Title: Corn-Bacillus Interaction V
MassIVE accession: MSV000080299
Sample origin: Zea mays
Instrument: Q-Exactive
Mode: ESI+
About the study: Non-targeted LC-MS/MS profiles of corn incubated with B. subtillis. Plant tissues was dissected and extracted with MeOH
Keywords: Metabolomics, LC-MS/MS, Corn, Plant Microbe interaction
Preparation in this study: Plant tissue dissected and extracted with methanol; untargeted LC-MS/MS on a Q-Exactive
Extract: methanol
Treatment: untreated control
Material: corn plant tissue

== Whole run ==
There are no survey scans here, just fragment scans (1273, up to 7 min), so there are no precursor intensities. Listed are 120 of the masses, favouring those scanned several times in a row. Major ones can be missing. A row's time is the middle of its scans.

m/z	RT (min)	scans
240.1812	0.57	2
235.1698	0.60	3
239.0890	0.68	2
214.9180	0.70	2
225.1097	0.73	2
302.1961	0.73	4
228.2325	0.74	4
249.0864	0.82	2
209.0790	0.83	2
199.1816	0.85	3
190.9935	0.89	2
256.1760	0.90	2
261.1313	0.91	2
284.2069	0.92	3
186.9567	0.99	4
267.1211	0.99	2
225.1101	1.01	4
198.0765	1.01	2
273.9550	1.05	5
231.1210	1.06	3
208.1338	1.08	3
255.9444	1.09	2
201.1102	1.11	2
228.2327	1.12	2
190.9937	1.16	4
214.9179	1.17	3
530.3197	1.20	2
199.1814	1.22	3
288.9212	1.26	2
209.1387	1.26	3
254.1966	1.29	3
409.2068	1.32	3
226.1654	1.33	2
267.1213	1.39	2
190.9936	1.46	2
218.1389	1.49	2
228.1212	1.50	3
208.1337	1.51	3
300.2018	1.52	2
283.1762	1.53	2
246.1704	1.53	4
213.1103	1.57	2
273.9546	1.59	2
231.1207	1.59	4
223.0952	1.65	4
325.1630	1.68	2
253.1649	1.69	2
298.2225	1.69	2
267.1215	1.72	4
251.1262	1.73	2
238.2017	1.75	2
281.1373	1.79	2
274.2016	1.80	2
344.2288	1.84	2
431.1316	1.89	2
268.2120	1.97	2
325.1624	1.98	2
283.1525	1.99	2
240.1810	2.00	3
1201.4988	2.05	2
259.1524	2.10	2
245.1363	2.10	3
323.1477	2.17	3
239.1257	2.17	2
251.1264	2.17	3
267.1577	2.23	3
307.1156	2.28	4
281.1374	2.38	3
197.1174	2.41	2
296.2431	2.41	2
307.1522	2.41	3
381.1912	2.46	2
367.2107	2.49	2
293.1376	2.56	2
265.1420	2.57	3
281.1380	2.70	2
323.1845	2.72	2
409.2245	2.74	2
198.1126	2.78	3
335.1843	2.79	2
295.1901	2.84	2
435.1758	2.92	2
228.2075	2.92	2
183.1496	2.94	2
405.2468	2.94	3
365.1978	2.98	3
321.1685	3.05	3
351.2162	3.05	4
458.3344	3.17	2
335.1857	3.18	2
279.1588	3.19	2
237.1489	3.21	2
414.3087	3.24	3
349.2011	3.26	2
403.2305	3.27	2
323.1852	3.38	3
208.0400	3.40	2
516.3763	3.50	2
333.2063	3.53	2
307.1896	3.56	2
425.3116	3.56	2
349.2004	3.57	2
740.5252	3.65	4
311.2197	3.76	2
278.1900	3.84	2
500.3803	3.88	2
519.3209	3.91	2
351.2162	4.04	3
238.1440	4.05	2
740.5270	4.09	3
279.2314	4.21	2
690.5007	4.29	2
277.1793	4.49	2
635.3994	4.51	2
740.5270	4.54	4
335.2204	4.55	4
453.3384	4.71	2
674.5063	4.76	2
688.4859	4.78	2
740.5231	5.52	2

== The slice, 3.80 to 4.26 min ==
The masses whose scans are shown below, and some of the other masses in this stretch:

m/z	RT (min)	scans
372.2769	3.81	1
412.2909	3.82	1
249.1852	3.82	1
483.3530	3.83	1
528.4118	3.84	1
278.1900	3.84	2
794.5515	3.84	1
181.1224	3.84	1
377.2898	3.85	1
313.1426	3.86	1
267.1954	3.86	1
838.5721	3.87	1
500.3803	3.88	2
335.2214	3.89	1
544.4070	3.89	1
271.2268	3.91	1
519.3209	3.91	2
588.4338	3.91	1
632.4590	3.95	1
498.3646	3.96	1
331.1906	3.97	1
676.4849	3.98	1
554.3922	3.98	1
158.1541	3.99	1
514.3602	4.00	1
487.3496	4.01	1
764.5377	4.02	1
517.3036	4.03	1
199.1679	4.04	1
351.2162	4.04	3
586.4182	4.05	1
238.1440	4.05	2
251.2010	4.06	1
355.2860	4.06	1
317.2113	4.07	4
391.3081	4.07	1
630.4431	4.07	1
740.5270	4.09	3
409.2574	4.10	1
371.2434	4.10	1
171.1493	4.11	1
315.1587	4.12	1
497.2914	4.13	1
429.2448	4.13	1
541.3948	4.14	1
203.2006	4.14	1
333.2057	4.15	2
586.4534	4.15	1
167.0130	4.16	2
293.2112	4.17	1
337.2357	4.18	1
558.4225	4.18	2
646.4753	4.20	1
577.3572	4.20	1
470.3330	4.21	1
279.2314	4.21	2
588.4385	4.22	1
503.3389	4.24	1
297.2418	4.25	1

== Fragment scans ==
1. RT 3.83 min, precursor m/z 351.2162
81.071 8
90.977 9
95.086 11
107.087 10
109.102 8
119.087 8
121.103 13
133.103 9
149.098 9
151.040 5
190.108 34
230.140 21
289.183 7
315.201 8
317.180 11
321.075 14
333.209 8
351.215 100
Best ion formula, uncertain: C20H31O5+.

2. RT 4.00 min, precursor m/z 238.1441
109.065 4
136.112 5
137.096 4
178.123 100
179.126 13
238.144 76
Likely formula C13H19NO3 ([M+H]+, ion C13H20NO3+). Confidence 0.85.
Fragment ions: 109.065 C7H9O+ | 136.112 C9H14N+ | 178.123 C11H16NO+ (C2H4O2 lost) | 238.144 C13H20NO3+ precursor

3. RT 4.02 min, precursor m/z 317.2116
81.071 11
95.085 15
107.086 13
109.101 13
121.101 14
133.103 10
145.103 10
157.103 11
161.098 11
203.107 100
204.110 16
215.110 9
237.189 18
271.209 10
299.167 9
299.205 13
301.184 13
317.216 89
Fragments with one fitting formula: 121.101 C9H13+, 109.101 C8H13+, 107.086 C8H11+, 95.085 C7H11+, 81.071 C6H9+. No formula scored well. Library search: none.

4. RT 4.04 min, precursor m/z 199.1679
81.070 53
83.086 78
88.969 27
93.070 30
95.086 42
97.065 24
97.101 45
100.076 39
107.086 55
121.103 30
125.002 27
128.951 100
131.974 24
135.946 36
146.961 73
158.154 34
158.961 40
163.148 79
Best ion formula, uncertain: C12H23O2+. This scan alone may not settle the call.

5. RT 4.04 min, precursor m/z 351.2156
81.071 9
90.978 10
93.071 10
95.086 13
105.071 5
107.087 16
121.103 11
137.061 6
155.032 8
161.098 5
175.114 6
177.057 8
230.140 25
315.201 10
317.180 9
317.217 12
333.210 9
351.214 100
Ion formula C20H31O5+; adduct and structure open. This scan alone may not settle the call.

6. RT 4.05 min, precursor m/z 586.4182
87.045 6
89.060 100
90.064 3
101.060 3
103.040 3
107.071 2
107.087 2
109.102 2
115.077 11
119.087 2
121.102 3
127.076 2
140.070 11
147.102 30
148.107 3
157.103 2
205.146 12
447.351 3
Fragments with one fitting formula: 115.077 C6H11O2+, 89.060 C4H9O2+, 87.045 C4H7O2+. No formula scored well. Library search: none.

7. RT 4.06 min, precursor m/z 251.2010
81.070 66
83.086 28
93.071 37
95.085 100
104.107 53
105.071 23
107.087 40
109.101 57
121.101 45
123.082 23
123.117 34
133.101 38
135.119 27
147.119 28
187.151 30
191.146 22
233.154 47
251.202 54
Ion formula C16H27O2+; adduct and structure open. Confidence 1.00.
Fragment ions: 81.070 C6H9+ | 83.086 C6H11+ | 93.071 C7H9+ | 95.085 C7H11+ | 105.071 C8H9+ | 107.087 C8H11+ | 109.101 C8H13+ | 121.101 C9H13+ | 123.117 C9H15+ | 133.101 C10H13+ | 251.202 C16H27O2+ precursor

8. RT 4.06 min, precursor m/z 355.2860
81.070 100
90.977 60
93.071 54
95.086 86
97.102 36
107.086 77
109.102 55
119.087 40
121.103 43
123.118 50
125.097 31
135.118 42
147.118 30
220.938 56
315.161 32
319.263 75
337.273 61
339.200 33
Likely formula C21H38O4 ([M+H]+, ion C21H39O4+). Confidence 0.85.
Fragment ions: 81.070 C6H9+ | 93.071 C7H9+ | 95.086 C7H11+ | 97.102 C7H13+ | 107.086 C8H11+ | 109.102 C8H13+ | 119.087 C9H11+ | 121.103 C9H13+ | 123.118 C9H15+ | 125.097 C8H13O+ | 147.118 C11H15+ | 319.263 C21H35O2+ (2 H2O lost) | 337.273 C21H37O3+ (H2O lost)
Candidates for C21H38O4 [M+H]+, with the chance of each: Rioprostil, CCCCC(C)(O)CC=CC1C(O)CC(=O)C1CCCCCCCO, p=25% | something else, p=75%

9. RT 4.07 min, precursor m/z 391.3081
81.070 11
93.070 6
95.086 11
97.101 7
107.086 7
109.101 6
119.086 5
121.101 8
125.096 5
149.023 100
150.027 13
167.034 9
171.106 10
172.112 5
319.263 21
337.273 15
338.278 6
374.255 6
Fragments with one fitting formula: 172.112 C12H14N+, 121.101 C9H13+, 109.101 C8H13+, 107.086 C8H11+, 97.101 C7H13+, 95.086 C7H11+, 93.070 C7H9+, 81.070 C6H9+. No formula scored well. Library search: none.

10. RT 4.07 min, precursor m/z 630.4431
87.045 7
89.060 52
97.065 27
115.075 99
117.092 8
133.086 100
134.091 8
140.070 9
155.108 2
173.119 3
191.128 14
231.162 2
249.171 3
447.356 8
Fragments with one fitting formula: 117.092 C6H13O2+, 89.060 C4H9O2+, 87.045 C4H7O2+. No formula scored well. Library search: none.

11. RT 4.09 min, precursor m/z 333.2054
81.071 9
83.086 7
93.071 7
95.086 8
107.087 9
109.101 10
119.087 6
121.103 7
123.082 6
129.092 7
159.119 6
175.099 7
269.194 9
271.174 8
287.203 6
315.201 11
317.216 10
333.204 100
Ion formula C20H29O4+; adduct and structure open.

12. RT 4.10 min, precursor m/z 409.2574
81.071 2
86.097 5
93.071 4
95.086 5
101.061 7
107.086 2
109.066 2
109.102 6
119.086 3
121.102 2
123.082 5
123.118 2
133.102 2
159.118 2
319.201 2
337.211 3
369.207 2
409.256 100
Fragments with one fitting formula: 133.102 C10H13+, 123.118 C9H15+, 123.082 C8H11O+, 121.102 C9H13+, 119.086 C9H11+, 109.102 C8H13+, 109.066 C7H9O+, 107.086 C8H11+, 101.061 C5H9O2+, 95.086 C7H11+, 93.071 C7H9+, 86.097 C5H12N+, 81.071 C6H9+. No formula scored well. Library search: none.

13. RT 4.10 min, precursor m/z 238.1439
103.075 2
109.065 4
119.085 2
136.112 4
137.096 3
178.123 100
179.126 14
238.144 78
Likely formula C13H19NO3 ([M+H]+, ion C13H20NO3+). Confidence 0.77.
Fragment ions: 109.065 C7H9O+ | 178.123 C11H16NO+ (C2H4O2 lost) | 238.144 C13H20NO3+ precursor

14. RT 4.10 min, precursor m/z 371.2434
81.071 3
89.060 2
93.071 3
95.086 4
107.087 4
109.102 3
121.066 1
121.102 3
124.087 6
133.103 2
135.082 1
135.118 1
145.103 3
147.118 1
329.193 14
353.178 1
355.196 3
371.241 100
Best ion formula, uncertain: C20H35O6+. Confidence 0.61.
Fragment ions: 81.071 C6H9+ | 89.060 C4H9O2+ | 93.071 C7H9+ | 95.086 C7H11+ | 107.087 C8H11+ | 109.102 C8H13+ | 121.066 C8H9O+ | 121.102 C9H13+ | 133.103 C10H13+ | 135.082 C9H11O+ | 135.118 C10H15+ | 329.193 C17H29O6+ (C3H6 lost) | 371.241 C20H35O6+ precursor

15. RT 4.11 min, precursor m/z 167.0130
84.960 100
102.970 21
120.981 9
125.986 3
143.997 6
Reads as inorganic or metal-containing ion. Confidence 0.80.

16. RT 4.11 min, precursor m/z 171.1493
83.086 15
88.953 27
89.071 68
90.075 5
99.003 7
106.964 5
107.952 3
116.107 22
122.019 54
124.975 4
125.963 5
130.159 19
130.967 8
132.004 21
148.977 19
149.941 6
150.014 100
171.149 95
Best ion formula, uncertain: C9H19N2O+. May be an in-source fragment. Much of the strong signal is not assigned to this ion.

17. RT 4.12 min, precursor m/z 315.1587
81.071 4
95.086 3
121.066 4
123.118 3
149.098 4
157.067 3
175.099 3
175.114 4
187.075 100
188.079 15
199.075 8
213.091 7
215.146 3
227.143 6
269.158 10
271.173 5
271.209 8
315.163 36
Tentatively CC(=O)c1ccc2c(c1)C(=O)CC1C(C)(C(=O)O)CCCC21C (C19H22O4, [M+H]+). Confidence 0.52.
Fragment ions: 187.075 C12H11O2+ | 199.075 C13H11O2+ | 213.091 C14H13O2+ | 227.143 C16H19O+ (C3H4O3 lost)
Candidates for C19H22O4 [M+H]+, with the chance of each: CC(=O)c1ccc2c(c1)C(=O)CC1C(C)(C(=O)O)CCCC21C, p=52% | something else, p=48%

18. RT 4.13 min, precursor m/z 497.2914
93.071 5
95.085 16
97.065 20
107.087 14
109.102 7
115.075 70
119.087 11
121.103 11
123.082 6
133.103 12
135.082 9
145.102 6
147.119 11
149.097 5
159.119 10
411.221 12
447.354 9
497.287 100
Best ion formula, uncertain: C30H41O6+. This scan alone may not settle the call. Confidence 0.69.
Fragment ions: 93.071 C7H9+ | 95.085 C7H11+ | 97.065 C6H9O+ | 107.087 C8H11+ | 109.102 C8H13+ | 115.075 C6H11O2+ | 121.103 C9H13+ | 123.082 C8H11O+ | 145.102 C11H13+ | 149.097 C10H13O+ | 497.287 C30H41O6+ precursor

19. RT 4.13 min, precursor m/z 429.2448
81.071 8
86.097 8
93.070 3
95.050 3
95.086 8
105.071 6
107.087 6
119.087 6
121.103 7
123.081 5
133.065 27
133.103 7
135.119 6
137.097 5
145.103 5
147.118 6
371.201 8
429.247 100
Fragments with one fitting formula: 147.118 C11H15+, 137.097 C9H13O+, 123.081 C8H11O+, 121.103 C9H13+, 119.087 C9H11+, 107.087 C8H11+, 105.071 C8H9+, 95.086 C7H11+, 93.070 C7H9+, 86.097 C5H12N+, 81.071 C6H9+. No formula scored well. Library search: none.

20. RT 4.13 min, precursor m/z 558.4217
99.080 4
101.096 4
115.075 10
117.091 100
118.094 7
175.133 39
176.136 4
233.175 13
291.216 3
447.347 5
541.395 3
Tentatively PPG (9), CC(O)COC(C)COC(C)COC(C)COC(C)COC(C)COC(C)COC(C)COC(C)CO (C27H56O10, [M+NH4]+). Confidence 0.67. Class: Organooxygen compounds.
Fragment ions: 115.075 C6H11O2+ | 117.091 C6H13O2+ | 175.133 C9H19O3+ | 233.175 C12H25O4+
Candidates for C27H56O10 [M+NH4]+, with the chance of each: PPG (9), CC(O)COC(C)COC(C)COC(C)COC(C)COC(C)COC(C)COC(C)COC(C)CO, p=67% | something else, p=33%

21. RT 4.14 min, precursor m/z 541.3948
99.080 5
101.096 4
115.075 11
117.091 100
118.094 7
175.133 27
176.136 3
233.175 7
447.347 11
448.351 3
Elutes with scan 20, and the two masses fit one molecule, C27H56O10, as [M+NH4]+ there and [M+H]+ here. Tentatively PPG (9), CC(O)COC(C)COC(C)COC(C)COC(C)COC(C)COC(C)COC(C)COC(C)CO (C27H56O10, [M+H]+). Confidence 0.67. Class: Organooxygen compounds.
Fragment ions: 99.080 C6H11O+ | 101.096 C6H13O+ | 115.075 C6H11O2+ | 117.091 C6H13O2+ | 175.133 C9H19O3+ | 233.175 C12H25O4+
Candidates for C27H56O10 [M+H]+, with the chance of each: PPG (9), CC(O)COC(C)COC(C)COC(C)COC(C)COC(C)COC(C)COC(C)COC(C)CO, p=67% | something else, p=33%

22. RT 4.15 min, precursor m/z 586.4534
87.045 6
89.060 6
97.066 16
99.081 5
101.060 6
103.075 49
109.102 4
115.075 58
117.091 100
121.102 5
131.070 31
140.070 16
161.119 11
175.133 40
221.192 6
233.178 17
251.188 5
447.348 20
Likely formula C29H60O10 ([M+NH4]+, ion C29H64NO10+). This scan alone may not settle the call. Confidence 0.81.
Fragment ions: 87.045 C4H7O2+ | 89.060 C4H9O2+ | 97.066 C6H9O+ | 99.081 C6H11O+ | 101.060 C5H9O2+ | 103.075 C5H11O2+ | 109.102 C8H13+ | 115.075 C6H11O2+ | 117.091 C6H13O2+ | 121.102 C9H13+ | 131.070 C6H11O3+ | 175.133 C9H19O3+
Candidates for C29H60O10 [M+NH4]+, with the chance of each: CCOCC(C)OCC(C)OCC(C)OCC(C)OCC(C)OCC(C)OCC(C)OCC(C)OCC(C)O, p=28% | CCOC(C)COC(C)COC(C)COC(C)COC(C)COC(C)COC(C)COC(C)COC(C)CO, p=22% | something else, p=50%

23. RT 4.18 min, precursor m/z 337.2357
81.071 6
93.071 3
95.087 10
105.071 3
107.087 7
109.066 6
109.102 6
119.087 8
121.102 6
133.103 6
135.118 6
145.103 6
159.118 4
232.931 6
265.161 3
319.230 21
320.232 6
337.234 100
Best ion formula, uncertain: C20H33O4+.

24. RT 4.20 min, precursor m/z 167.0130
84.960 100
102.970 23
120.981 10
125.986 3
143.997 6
Reads as inorganic or metal-containing ion. Confidence 0.80.

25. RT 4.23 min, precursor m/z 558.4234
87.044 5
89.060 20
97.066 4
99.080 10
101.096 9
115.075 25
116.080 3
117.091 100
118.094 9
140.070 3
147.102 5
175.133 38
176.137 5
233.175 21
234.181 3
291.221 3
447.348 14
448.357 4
Tentatively PPG (9), CC(O)COC(C)COC(C)COC(C)COC(C)COC(C)COC(C)COC(C)COC(C)CO (C27H56O10, [M+NH4]+). Confidence 0.65. Class: Organooxygen compounds.
Fragment ions: 87.044 C4H7O2+ | 89.060 C4H9O2+ | 99.080 C6H11O+ | 101.096 C6H13O+ | 115.075 C6H11O2+ | 117.091 C6H13O2+ | 147.102 C7H15O3+ | 175.133 C9H19O3+ | 233.175 C12H25O4+
Candidates for C27H56O10 [M+NH4]+, with the chance of each: PPG (9), CC(O)COC(C)COC(C)COC(C)COC(C)COC(C)COC(C)COC(C)COC(C)CO, p=65% | something else, p=35%

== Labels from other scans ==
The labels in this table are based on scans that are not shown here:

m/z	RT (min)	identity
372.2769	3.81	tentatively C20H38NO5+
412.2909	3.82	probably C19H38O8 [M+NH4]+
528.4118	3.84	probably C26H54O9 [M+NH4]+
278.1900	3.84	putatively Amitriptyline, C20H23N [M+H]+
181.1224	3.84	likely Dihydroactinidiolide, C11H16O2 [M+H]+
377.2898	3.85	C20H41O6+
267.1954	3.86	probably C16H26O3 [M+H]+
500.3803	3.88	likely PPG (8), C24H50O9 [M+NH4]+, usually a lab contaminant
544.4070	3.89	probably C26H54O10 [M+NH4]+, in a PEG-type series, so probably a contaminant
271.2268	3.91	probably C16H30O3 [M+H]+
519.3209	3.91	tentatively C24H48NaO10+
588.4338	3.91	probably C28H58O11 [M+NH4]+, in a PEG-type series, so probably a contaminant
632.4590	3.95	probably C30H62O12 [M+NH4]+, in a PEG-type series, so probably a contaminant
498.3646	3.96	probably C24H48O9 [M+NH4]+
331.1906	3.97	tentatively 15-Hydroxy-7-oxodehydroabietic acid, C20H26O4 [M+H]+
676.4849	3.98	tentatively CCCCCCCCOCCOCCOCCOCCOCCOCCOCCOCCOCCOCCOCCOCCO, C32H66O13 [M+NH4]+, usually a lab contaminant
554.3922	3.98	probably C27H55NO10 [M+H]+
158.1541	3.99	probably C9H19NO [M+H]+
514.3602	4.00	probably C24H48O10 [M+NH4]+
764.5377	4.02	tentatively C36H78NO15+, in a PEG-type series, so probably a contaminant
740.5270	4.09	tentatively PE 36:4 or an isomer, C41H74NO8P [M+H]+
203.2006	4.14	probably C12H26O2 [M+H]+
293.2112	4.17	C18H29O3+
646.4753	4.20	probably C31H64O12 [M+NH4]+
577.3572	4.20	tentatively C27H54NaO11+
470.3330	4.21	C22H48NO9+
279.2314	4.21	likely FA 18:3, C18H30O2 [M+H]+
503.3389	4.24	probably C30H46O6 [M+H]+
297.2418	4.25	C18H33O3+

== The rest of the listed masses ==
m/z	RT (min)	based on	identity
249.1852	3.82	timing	probably [M+H-H2O]+ of the molecule that gives 267.1954 (C16H26O3)
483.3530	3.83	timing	probably [M+H]+ of the molecule that gives 500.3803 (likely PPG (8)), usually a lab contaminant
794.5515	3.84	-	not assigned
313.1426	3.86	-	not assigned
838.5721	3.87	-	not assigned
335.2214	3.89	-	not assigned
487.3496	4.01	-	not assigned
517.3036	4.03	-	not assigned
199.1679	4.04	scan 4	tentatively C12H23O2+
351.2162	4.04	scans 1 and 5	tentatively C20H31O5+
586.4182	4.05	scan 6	not assigned
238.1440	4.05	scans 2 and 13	probably C13H19NO3 [M+H]+
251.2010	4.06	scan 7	C16H27O2+
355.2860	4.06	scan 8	probably C21H38O4 [M+H]+
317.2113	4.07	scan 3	not assigned
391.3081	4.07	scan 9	not assigned
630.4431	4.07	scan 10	not assigned
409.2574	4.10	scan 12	not assigned
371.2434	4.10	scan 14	tentatively C20H35O6+
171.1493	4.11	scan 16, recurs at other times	tentatively C9H19N2O+ (the spectrum may be mixed) (perhaps background, or a peak's tail)
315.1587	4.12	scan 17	tentatively CC(=O)c1ccc2c(c1)C(=O)CC1C(C)(C(=O)O)CCCC21C, C19H22O4 [M+H]+
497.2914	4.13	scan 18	tentatively C30H41O6+
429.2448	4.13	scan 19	not assigned
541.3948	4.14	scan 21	tentatively PPG (9), C27H56O10 [M+H]+, usually a lab contaminant
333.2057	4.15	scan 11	probably C20H29O4+
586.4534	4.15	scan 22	probably C29H60O10 [M+NH4]+
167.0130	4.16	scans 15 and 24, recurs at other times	probably an inorganic or metal-containing ion (perhaps background, or a peak's tail)
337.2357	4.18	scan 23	tentatively C20H33O4+
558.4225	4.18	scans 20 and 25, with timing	probably [M+NH4]+ of the molecule that gives 541.3948 (tentatively PPG (9)), usually a lab contaminant
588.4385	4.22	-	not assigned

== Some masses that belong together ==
- At 3.86 min, 2 masses probably come from one molecule, C16H26O3: 267.1954 [M+H]+ and 249.1852 [M+H-H2O]+.
- At 3.88 min, 2 masses probably come from one molecule, likely PPG (8) (C24H50O9), usually a lab contaminant: 500.3803 [M+NH4]+ and 483.3530 [M+H]+.
- At 4.14 min, 2 masses probably come from one molecule, tentatively PPG (9) (C27H56O10), usually a lab contaminant: 541.3948 [M+H]+ and 558.4225 [M+NH4]+.